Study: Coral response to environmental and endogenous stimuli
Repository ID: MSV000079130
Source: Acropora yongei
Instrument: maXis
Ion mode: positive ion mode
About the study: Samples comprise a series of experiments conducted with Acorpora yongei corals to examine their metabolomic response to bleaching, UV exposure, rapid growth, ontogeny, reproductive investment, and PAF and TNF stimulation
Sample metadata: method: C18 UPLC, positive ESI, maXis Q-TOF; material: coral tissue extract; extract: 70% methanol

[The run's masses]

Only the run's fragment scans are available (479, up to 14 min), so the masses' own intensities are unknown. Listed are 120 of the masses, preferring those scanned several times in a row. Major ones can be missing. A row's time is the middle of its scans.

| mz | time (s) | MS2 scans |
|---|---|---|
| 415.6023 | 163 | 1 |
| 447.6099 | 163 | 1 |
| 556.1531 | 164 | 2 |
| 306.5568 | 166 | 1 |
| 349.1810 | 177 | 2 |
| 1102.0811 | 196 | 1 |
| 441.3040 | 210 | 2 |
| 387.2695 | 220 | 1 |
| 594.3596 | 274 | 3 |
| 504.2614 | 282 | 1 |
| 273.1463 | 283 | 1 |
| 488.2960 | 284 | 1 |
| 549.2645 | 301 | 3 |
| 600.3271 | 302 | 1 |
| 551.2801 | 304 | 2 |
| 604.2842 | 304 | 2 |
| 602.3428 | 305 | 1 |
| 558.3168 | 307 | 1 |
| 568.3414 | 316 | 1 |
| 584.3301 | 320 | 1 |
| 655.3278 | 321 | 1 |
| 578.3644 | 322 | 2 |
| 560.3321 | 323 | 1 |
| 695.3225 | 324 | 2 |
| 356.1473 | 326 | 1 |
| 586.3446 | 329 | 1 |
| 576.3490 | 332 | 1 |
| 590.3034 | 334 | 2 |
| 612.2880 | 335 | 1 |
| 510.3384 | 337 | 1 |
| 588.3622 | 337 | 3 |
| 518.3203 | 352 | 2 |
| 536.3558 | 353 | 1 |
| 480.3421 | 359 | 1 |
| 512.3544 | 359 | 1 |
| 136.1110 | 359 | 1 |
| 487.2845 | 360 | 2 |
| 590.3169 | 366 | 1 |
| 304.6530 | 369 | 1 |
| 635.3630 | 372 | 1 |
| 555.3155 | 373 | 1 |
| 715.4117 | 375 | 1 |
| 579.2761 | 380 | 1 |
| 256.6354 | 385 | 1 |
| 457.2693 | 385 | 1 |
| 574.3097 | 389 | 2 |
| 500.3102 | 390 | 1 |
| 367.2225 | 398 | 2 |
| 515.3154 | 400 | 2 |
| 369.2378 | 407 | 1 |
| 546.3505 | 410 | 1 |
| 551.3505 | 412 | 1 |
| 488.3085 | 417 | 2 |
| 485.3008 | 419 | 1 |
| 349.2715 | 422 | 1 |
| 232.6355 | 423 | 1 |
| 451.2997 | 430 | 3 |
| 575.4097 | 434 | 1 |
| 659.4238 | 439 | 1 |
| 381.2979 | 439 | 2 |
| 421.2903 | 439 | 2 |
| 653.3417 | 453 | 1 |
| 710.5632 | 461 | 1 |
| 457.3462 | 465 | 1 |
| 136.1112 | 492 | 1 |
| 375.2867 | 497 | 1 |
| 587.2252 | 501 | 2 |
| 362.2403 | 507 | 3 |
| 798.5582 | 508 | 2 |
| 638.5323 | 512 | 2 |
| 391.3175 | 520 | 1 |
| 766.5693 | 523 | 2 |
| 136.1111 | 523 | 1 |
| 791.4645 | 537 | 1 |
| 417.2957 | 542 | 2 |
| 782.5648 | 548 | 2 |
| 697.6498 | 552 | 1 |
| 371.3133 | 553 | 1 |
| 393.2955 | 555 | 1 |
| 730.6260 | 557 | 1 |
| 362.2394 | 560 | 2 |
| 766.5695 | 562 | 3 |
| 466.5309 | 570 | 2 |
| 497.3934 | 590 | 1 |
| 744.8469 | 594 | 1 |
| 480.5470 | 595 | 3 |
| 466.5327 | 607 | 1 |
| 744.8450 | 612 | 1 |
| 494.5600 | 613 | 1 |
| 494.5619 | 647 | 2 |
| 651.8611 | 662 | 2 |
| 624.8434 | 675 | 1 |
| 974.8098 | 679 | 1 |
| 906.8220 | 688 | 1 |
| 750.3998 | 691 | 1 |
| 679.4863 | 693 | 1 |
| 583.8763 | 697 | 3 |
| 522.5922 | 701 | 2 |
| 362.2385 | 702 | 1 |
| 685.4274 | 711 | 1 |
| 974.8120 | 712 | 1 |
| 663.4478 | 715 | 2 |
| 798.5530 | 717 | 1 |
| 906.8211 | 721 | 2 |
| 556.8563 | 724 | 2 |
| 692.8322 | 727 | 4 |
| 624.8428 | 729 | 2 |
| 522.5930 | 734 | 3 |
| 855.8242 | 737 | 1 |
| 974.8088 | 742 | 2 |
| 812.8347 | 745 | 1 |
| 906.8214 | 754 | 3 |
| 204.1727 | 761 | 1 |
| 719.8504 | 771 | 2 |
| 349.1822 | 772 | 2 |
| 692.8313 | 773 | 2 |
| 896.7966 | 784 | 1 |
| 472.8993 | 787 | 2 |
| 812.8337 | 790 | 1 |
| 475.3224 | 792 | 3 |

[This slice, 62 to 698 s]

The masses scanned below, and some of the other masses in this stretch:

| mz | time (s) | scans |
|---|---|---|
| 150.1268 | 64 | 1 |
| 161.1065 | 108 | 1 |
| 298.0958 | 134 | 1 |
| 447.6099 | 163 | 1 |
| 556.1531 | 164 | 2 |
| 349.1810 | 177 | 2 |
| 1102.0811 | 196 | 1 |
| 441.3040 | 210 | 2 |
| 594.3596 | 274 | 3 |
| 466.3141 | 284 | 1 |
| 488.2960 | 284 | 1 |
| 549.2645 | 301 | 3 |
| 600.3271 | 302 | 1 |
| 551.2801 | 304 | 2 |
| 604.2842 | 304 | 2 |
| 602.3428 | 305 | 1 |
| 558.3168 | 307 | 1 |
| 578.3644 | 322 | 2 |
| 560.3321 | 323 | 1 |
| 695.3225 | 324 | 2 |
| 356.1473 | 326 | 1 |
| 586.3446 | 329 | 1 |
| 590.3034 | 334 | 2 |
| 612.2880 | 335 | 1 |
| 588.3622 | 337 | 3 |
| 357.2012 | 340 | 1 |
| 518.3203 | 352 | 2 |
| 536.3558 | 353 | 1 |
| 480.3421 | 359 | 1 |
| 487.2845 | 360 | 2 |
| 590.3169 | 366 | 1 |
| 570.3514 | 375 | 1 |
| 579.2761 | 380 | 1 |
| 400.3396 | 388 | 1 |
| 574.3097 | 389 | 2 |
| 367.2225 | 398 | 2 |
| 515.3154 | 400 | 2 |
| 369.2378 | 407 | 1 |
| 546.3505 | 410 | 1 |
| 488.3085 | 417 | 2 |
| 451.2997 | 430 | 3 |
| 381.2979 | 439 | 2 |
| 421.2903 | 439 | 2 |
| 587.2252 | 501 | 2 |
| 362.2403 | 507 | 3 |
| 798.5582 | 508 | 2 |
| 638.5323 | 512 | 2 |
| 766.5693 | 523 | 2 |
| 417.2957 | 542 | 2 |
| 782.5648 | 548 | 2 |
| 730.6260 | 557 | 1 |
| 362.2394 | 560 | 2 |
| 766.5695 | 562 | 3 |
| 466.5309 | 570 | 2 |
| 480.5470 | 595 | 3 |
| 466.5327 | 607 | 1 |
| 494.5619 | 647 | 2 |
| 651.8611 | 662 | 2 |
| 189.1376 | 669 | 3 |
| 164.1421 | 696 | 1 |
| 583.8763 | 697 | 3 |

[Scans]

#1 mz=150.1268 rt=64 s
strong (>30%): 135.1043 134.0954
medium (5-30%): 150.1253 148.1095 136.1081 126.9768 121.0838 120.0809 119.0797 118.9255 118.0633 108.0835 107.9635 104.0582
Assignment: Best ion formula, uncertain: C10H16N+. A better scan would help confirm this. Estimated probability 0.78.
Peaks:
- 120.0809 C8H10N+
- 134.0954 C9H12N+

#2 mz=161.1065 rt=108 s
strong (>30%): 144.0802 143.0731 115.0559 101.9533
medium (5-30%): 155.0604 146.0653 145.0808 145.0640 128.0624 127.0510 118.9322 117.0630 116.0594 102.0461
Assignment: Best ion formula, uncertain: C10H13N2+. A better scan would help confirm this. Estimated probability 0.87.
Peaks:
- 115.0559 C9H7+
- 144.0802 C10H10N+
Possible structures for C10H12N2 [M+H]+ (probability):
- Tryptamine, NCCc1c[nH]c2ccccc12, p=20%
- Anatabine, C1=CCC(c2cccnc2)NC1, p=6%
- something else, p=74%

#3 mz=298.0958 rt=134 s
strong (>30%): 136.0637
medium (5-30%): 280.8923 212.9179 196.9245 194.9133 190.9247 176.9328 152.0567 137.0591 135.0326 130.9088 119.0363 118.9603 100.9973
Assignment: Best ion formula, uncertain: C11H16N5O3S+. A better scan would help confirm this. Estimated probability 0.70.
Peaks:
- 100.9973 C2HN2O3+
- 119.0363 C5H3N4+
- 137.0591 C8H9O2+
- 152.0567 C5H6N5O+

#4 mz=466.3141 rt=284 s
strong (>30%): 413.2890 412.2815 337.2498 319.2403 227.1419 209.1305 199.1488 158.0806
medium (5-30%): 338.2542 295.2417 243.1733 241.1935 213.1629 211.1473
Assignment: [M+H]+ of C26H43NO6, probably glycocholic acid, CC(CCC(=O)NCC(=O)O)C1CCC2C3C(O)CC4CC(O)CCC4(C)C3CC(O)C12C. Estimated probability 0.85. Class: Steroids and steroid derivatives.
Peaks:
- 158.0806 C7H12NO3+ (*C(C)CCC(=O)NCC(=O)O)
- 199.1488 C15H19+
- 209.1305 C16H17+
- 211.1473 C16H19+
- 213.1629 C16H21+
- 227.1419 C16H19O+
- 241.1935 C18H25+
- 243.1733 C17H23O+
- 319.2403 C24H31+
- 337.2498 C24H33O+
- 413.2890 C23H41O6+
Possible structures for C26H43NO6 [M+H]+ (probability):
- glycocholic acid, CC(CCC(=O)NCC(=O)O)C1CCC2C3C(O)CC4CC(O)CCC4(C)C3CC(O)C12C, p=85%
- something else, p=15%

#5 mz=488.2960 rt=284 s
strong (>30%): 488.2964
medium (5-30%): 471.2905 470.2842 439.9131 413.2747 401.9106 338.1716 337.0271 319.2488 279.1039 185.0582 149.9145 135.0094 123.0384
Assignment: Appears at about the same time as scan 4, and the two masses fit one molecule, C26H43NO6, as [M+H]+ there and [M+Na]+ here. That would make the ion C26H43NNaO6+.

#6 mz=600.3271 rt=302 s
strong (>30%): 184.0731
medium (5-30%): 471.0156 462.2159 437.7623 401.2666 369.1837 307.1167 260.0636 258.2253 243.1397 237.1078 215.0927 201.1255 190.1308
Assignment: Best ion formula, uncertain: C30H51NO9P+. A better scan would help confirm this. Estimated probability 0.74.
Peaks:
- 184.0731 C5H15NO4P+
- 201.1255 C14H17O+
- 215.0927 C10H15O5+
- 243.1397 C16H19O2+
- 369.1837 C19H30O5P+

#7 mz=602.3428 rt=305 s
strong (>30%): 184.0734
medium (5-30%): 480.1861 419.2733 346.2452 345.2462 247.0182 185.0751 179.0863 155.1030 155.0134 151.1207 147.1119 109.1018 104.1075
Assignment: Best ion formula, uncertain: C30H53NO9P+. A better scan would help confirm this. Estimated probability 0.76.
Peaks:
- 104.1075 C5H14NO+
- 109.1018 C8H13+
- 179.0863 C14H11+
- 184.0734 C5H15NO4P+
- 345.2462 C22H33O3+
- 419.2733 C25H40O3P+

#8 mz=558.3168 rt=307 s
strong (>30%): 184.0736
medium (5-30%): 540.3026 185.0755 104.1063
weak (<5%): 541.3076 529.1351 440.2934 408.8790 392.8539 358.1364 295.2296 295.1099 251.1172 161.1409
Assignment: Best ion formula, uncertain: C28H49NO8P+. Estimated probability 0.69.
Peaks:
- 104.1063 C5H14NO+
- 440.2934 C24H43NO4P+
- 540.3026 C28H47NO7P+

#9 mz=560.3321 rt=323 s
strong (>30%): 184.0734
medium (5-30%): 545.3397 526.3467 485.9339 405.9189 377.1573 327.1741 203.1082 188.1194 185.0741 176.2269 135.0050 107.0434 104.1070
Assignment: A weak lead: LPC 20:4;O, C28H50NO8P, [M+H]+. Estimated probability 0.58.
Peaks:
- 104.1070 C5H14NO+
- 184.0734 C5H15NO4P+
- 203.1082 C13H15O2+
- 327.1741 C17H28O4P+

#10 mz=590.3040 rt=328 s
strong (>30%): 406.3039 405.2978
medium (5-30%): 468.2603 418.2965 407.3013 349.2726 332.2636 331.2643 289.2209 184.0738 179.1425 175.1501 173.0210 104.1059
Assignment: A weak lead: PS 22:3, C28H48NO10P, [M+H]+. Estimated probability 0.58.
Peaks:
- 104.1059 C5H14NO+
- 173.0210 C3H10O6P+
- 175.1501 C13H19+
- 179.1425 C12H19O+
- 331.2643 C22H35O2+
- 349.2726 C22H37O3+
- 405.2978 C25H41O4+
- 418.2965 C25H40NO4+

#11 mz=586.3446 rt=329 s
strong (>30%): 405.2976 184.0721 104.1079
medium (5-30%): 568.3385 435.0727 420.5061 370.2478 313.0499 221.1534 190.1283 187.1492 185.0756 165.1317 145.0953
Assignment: A weak lead: PC 22:4, C30H52NO8P, [M+H]+. Estimated probability 0.58.
Peaks:
- 104.1079 C5H14NO+
- 184.0721 C5H15NO4P+
- 187.1492 C14H19+
- 221.1534 C14H21O2+
- 405.2976 C25H41O4+
- 568.3385 C30H51NO7P+

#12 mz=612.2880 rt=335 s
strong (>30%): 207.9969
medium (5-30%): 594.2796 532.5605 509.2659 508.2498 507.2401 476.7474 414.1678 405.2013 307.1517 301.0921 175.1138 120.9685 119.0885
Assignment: Elutes with scan 10, and the two masses fit one molecule, C28H48NO10P, as [M+H]+ there and [M+Na]+ here. The ion is then C28H48NNaO10P+.
Peaks:
- 120.9685 C2H2O4P+
- 175.1138 C12H15O+
- 594.2796 C28H46NNaO9P+

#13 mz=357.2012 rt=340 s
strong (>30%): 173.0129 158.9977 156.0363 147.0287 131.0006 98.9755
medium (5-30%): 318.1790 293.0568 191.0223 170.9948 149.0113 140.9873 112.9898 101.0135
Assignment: Best ion formula, uncertain: C20H30NaO4+. This ion alone may not settle the call. Some main peaks are unassigned, so the spectrum may be mixed.

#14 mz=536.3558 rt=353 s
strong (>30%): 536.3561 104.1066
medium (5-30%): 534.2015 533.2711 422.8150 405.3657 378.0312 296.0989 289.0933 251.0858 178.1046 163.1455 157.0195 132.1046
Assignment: Likely LDGCC 20:5, CCC=CCC=CCC=CCC=CCC=CCCCC(=O)OCC(O)COC(OCC[N+](C)(C)C)C(=O)[O-] or a close isomer (C30H49NO7, [M+H]+). Estimated probability 0.72.
Peaks:
- 104.1066 C5H14NO+
- 251.0858 C20H11+
- 536.3561 precursor
Possible structures for C30H49NO7 [M+H]+ (probability):
- LDGCC 20:5, CCC=CCC=CCC=CCC=CCC=CCCCC(=O)OCC(O)COC(OCC[N+](C)(C)C)C(=O)[O-], p=22%
- something else, p=78%

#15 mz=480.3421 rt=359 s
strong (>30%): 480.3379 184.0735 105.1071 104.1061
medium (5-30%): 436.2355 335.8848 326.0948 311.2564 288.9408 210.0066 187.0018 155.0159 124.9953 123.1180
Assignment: Best ion formula, uncertain: C24H51NO6P+. A better scan would help confirm this.

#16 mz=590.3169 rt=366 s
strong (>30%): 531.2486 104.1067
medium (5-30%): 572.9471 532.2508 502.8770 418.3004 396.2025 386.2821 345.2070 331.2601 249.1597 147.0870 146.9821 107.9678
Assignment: A weak lead: LPC 22:6, C30H50NO7P, [M+Na]+. Estimated probability 0.52.
Peaks:
- 104.1067 C5H14NO+
- 146.9821 C2H5NaO4P+
- 531.2486 C27H41NaO7P+

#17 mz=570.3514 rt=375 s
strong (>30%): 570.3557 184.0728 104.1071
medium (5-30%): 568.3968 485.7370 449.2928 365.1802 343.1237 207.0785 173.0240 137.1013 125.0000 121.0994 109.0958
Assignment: Probably LPC 22:5, C30H52NO7P, as [M+H]+. Estimated probability 0.75.
Peaks:
- 104.1071 C5H14NO+
- 121.0994 C9H13+
- 125.0000 C2H6O4P+
- 184.0728 C5H15NO4P+
- 570.3557 precursor

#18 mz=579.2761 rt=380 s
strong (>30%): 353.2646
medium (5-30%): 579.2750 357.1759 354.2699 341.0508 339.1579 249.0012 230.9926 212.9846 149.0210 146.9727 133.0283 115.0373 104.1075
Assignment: Best ion formula, uncertain: C28H45NaO9P+. This ion alone may not settle the call. Estimated probability 0.63.
Peaks:
- 133.0283 C8H5O2+
- 149.0210 C6H6NaO3+
- 357.1759 C16H31NaO5P+
- 579.2750 precursor

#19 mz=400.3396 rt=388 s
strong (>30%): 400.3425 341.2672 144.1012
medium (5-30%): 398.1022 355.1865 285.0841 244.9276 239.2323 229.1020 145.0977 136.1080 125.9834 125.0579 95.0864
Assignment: Best ion formula, uncertain: C23H46NO4+. Some main peaks are unassigned, so the spectrum may be mixed.

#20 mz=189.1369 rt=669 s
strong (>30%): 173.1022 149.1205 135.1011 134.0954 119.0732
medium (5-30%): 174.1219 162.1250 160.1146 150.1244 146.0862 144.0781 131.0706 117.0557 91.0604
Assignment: C12H17N2+; most likely C12H16N2 as [M+H]+. No structure assigned. Some main peaks are unassigned, so the spectrum may be mixed.

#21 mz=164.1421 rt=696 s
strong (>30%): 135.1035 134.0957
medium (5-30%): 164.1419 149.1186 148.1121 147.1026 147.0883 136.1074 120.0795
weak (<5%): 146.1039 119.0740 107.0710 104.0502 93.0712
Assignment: C11H18N+; most likely C11H17N as [M+H]+. No structure assigned. Estimated probability 0.90.
Peaks:
- 120.0795 C8H10N+
- 134.0957 C9H12N+
- 148.1121 C10H14N+
- 164.1419 precursor

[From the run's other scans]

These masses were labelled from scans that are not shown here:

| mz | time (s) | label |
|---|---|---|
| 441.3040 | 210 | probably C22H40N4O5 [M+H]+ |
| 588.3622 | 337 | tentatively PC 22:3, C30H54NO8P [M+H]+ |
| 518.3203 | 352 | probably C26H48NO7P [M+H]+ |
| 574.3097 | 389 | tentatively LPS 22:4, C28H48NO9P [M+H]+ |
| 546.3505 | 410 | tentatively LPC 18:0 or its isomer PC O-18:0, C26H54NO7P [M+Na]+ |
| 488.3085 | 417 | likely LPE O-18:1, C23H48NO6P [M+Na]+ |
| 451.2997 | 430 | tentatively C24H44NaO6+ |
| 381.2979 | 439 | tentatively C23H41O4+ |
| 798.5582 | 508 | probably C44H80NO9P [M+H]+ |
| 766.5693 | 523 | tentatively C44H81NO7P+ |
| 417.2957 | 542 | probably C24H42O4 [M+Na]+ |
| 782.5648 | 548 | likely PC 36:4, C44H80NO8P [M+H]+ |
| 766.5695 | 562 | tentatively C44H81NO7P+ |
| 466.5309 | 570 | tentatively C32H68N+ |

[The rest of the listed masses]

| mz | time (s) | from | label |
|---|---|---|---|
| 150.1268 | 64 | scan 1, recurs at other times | tentatively C10H16N+ (perhaps background, or a peak's tail) |
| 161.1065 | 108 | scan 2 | tentatively C10H13N2+ |
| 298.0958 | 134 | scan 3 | tentatively C11H16N5O3S+ |
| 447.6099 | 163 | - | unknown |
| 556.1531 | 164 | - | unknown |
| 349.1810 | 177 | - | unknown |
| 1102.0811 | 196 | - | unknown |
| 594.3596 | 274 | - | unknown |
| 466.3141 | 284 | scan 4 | likely glycocholic acid, C26H43NO6 [M+H]+ |
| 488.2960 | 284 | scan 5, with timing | probably [M+Na]+ of the molecule that gives 466.3141 (likely glycocholic acid) |
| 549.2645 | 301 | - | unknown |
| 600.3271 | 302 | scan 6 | tentatively C30H51NO9P+ |
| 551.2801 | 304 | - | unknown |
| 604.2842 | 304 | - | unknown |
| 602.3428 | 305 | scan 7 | tentatively C30H53NO9P+ |
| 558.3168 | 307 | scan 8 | tentatively C28H49NO8P+ |
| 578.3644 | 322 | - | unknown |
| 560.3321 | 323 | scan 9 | tentatively LPC 20:4;O, C28H50NO8P [M+H]+ |
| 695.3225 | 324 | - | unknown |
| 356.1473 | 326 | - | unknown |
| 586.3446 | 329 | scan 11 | tentatively PC 22:4, C30H52NO8P [M+H]+ |
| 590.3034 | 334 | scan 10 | tentatively PS 22:3, C28H48NO10P [M+H]+ |
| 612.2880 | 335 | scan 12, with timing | probably [M+Na]+ of the molecule that gives 590.3034 (tentatively PS 22:3) |
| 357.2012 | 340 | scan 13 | tentatively C20H30NaO4+ (the spectrum may be mixed) |
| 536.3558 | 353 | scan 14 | likely LDGCC 20:5 or an isomer, C30H49NO7 [M+H]+ |
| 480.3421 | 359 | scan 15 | tentatively C24H51NO6P+ |
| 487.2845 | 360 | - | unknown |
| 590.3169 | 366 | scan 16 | tentatively LPC 22:6, C30H50NO7P [M+Na]+ |
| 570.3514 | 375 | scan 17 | likely LPC 22:5, C30H52NO7P [M+H]+ |
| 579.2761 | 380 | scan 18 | tentatively C28H45NaO9P+ |
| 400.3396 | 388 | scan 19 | tentatively C23H46NO4+ (the spectrum may be mixed) |
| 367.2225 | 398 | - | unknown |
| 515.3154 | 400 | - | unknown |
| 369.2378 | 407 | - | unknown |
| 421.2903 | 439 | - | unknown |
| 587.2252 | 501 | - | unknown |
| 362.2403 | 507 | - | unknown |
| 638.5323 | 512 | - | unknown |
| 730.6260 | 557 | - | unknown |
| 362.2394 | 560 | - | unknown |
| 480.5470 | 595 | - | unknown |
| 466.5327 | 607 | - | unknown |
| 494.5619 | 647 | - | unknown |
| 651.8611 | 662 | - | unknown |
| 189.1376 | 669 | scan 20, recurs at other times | probably C12H16N2 [M+H]+ (the spectrum may be mixed) (perhaps background, or a peak's tail) |
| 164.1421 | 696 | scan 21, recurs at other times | probably C11H17N [M+H]+ (perhaps background, or a peak's tail) |
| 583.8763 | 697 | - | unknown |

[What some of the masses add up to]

- At 284 s, 2 masses probably come from one molecule, likely glycocholic acid (C26H43NO6): 466.3141 [M+H]+ and 488.2960 [M+Na]+.
- At 334 s, 2 masses probably come from one molecule, tentatively PS 22:3 (C28H48NO10P): 590.3034 [M+H]+ and 612.2880 [M+Na]+.